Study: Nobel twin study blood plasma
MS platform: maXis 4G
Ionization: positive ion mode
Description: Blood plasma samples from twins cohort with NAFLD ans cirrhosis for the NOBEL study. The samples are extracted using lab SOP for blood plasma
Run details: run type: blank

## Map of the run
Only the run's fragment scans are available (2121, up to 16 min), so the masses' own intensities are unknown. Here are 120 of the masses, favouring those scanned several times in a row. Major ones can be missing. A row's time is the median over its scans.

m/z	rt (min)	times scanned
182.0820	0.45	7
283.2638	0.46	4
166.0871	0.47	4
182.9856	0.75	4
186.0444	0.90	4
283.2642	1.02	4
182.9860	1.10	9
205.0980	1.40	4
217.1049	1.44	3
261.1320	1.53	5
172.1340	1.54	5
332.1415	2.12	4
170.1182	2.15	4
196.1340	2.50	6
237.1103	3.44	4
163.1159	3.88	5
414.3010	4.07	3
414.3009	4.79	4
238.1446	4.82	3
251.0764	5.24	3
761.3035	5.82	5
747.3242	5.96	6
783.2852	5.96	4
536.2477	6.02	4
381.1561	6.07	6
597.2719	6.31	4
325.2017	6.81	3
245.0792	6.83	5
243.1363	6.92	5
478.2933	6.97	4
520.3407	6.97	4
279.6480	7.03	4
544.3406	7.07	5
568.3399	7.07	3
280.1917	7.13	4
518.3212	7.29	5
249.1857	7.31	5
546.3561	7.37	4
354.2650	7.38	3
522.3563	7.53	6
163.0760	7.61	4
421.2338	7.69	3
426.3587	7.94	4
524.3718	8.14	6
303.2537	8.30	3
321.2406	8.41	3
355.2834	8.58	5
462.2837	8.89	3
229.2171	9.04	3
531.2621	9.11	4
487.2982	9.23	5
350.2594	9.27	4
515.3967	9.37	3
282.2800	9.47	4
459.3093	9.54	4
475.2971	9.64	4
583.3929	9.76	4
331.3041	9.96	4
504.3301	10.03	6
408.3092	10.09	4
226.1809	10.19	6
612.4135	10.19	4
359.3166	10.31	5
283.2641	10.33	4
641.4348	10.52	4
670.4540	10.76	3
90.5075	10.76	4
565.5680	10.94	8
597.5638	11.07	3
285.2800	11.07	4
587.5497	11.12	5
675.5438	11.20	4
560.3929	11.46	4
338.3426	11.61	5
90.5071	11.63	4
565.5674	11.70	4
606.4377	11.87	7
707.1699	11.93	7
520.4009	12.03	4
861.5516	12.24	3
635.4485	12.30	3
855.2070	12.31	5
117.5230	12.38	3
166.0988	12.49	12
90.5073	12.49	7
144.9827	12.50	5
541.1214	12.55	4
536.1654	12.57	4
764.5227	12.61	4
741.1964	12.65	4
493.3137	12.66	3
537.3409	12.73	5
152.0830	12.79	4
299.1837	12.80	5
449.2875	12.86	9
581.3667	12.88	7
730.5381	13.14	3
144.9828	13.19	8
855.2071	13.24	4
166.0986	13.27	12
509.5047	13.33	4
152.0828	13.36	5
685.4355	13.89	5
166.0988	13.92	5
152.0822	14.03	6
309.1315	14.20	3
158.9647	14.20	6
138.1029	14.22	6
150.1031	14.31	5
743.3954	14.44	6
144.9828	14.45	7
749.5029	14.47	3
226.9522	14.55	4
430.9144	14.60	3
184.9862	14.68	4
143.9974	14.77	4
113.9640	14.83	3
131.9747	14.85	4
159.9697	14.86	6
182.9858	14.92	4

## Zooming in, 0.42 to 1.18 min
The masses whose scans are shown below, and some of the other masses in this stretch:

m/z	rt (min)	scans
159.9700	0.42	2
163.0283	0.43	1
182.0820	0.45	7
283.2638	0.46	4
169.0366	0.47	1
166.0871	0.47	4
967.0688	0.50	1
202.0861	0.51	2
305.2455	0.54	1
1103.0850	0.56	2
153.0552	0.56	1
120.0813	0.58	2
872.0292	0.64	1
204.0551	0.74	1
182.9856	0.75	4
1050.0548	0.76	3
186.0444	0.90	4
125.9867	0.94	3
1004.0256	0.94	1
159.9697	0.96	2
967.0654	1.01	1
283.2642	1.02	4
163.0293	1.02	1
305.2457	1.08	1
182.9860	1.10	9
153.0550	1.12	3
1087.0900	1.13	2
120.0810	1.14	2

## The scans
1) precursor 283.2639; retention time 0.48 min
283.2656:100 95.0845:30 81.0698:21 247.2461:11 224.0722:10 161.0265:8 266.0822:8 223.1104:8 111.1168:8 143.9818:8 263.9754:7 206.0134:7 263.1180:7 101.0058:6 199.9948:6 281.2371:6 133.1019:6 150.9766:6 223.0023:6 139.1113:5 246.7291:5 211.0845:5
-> Tentative composition C18H35O2+.

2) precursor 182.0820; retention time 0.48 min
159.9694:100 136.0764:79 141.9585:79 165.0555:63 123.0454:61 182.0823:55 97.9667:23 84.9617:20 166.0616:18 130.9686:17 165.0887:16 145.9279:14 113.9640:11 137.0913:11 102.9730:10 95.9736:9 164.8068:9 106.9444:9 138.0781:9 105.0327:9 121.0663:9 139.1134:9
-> Composition C9H12NO3+; not identified further.

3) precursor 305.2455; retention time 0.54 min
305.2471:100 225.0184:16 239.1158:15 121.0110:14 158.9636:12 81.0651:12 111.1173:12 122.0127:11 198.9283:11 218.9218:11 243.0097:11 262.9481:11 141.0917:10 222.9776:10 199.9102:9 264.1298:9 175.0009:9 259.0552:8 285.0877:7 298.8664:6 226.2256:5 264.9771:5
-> By mass alone: 141.0917 C8H13O2+, 111.1173 C8H15+.

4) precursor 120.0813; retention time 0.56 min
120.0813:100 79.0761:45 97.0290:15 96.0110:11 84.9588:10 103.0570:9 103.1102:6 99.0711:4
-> Tentative composition C8H10N+. A better scan would help confirm this.

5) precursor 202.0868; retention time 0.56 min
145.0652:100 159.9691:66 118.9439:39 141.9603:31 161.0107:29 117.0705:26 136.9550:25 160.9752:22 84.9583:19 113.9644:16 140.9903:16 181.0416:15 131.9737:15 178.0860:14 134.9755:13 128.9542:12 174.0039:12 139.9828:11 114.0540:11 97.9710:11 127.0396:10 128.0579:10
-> Tentative composition C12H12NO2+. Much of the strong signal is not assigned to this ion.

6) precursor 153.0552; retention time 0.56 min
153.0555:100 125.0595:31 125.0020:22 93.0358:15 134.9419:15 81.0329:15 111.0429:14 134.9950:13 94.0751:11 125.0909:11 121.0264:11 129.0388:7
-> C8H9O3+; most likely C8H8O3 as [M+H]+. No structure assigned.

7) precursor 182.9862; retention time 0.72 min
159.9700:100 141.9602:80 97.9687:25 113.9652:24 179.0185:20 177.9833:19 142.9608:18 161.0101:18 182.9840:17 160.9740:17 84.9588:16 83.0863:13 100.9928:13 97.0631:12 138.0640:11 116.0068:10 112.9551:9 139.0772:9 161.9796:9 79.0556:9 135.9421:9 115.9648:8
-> Reads as inorganic or metal-containing ion. Confidence 0.65.

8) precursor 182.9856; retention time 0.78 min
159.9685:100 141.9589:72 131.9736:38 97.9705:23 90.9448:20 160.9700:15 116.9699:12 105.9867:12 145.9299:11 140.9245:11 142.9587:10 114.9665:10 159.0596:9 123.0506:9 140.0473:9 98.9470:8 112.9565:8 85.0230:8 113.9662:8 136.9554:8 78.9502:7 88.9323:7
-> Reads as inorganic or metal-containing ion. Confidence 0.80.

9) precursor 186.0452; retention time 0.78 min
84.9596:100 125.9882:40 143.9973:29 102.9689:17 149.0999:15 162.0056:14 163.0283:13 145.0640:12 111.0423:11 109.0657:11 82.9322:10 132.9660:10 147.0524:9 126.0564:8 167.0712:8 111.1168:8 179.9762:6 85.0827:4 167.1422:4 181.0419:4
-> By mass alone: 109.0657 C7H9O+.

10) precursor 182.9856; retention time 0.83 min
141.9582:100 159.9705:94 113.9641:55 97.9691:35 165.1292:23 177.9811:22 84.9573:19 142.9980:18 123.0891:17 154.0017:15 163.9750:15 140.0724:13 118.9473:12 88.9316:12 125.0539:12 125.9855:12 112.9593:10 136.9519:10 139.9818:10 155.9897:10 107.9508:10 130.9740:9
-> Reads as inorganic or metal-containing ion. Confidence 0.65.

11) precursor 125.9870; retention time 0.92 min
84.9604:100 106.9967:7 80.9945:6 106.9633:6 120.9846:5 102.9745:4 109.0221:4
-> Reads as magnesium adduct ion (MgC3H4NOS+). Confidence 0.61.

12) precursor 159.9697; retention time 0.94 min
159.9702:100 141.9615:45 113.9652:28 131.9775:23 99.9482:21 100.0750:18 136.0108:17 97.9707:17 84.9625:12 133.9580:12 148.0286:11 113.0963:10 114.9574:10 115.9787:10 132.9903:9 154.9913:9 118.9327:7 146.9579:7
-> Reads as inorganic or metal-containing ion. Confidence 0.65.

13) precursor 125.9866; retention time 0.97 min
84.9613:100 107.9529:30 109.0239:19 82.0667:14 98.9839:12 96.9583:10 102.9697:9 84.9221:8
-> Reads as inorganic or metal-containing ion. Confidence 0.80.

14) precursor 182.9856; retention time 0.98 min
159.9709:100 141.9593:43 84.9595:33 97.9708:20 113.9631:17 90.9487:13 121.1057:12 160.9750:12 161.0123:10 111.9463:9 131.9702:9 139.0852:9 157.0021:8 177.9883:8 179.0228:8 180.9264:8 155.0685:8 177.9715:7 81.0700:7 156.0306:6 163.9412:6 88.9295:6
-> Reads as inorganic or metal-containing ion. Confidence 0.65.

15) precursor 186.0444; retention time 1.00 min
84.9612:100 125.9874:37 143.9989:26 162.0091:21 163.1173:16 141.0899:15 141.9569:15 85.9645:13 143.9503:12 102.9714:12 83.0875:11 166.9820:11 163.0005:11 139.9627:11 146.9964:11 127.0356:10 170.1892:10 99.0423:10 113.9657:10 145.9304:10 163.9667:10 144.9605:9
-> Losses from the precursor: C3H6 to 143.9989.

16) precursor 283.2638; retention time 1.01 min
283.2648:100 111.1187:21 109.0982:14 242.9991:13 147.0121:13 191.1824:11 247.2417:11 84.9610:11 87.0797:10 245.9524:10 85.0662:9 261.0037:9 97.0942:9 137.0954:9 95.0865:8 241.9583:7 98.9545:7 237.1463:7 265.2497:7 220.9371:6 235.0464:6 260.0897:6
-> Tentative composition C18H35O2+.

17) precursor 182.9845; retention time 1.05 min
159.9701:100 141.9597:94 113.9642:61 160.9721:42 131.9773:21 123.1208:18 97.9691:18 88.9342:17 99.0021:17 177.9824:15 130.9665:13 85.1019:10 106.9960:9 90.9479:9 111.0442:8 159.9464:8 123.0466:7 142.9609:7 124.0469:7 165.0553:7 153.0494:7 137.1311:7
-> Reads as inorganic or metal-containing ion. Confidence 0.80.

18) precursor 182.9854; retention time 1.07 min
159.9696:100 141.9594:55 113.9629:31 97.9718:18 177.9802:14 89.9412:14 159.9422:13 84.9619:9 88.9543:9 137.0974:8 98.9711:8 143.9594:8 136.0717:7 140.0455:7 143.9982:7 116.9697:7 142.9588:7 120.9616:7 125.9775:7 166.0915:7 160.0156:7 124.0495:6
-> Reads as inorganic or metal-containing ion. Confidence 0.65.

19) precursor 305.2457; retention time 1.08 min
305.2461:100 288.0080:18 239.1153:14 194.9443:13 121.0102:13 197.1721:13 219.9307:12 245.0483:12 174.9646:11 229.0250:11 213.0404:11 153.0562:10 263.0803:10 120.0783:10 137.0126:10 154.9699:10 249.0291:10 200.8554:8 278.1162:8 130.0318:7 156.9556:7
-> Composition C18H34NaO2+; not identified further. Another ion of the same compound would help confirm this. Much of the strong signal is not assigned to this ion.

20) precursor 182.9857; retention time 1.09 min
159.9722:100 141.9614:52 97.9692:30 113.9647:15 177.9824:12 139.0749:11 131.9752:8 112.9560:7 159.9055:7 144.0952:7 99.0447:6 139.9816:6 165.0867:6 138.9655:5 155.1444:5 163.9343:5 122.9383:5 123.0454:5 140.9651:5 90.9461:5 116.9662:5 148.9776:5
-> Reads as inorganic or metal-containing ion. Confidence 0.80.

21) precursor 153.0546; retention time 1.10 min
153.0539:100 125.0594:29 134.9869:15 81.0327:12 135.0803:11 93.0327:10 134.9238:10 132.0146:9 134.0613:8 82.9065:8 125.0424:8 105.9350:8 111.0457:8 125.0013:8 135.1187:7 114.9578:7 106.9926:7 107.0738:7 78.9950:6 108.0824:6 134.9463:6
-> Tentative composition C8H9O3+.

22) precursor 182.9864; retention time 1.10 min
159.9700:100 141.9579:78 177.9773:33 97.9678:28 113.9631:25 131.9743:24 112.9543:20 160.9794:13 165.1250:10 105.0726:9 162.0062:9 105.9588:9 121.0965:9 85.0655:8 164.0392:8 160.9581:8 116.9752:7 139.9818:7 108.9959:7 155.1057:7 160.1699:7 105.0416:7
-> Reads as inorganic or metal-containing ion. Confidence 0.80.

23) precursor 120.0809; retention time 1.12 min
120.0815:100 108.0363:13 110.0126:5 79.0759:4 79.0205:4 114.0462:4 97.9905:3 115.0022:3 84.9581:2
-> Tentative composition C8H10N+.

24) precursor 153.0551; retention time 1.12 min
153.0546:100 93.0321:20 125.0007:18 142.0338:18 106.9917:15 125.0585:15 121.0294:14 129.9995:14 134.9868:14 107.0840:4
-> C8H9O3+; most likely C8H8O3 as [M+H]+. No structure assigned.

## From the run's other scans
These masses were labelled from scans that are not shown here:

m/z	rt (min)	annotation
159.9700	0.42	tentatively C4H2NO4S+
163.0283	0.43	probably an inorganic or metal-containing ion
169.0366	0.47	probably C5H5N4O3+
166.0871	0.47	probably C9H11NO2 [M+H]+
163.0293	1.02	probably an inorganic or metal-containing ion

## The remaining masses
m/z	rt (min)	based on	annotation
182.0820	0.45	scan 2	probably C9H12NO3+
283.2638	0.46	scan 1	tentatively C18H35O2+
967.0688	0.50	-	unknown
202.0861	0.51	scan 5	tentatively C12H12NO2+ (the spectrum may be mixed)
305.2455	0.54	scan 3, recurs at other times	unknown (perhaps background, or a peak's tail)
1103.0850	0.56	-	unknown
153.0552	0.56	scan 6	probably C8H8O3 [M+H]+
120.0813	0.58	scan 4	tentatively C8H10N+
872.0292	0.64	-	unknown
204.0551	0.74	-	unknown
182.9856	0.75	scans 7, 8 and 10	probably an inorganic or metal-containing ion
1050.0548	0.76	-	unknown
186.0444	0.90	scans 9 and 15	unknown
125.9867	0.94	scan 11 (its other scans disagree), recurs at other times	probably a magnesium adduct ion (perhaps background, or a peak's tail)
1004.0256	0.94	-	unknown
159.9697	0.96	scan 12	probably an inorganic or metal-containing ion
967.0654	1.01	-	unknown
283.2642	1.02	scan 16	tentatively C18H35O2+
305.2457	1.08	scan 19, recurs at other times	probably C18H34NaO2+ (the spectrum may be mixed) (perhaps background, or a peak's tail)
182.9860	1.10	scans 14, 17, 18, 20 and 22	probably an inorganic or metal-containing ion
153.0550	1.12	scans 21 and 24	probably C8H8O3 [M+H]+
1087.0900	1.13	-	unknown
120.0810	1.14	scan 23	tentatively C8H10N+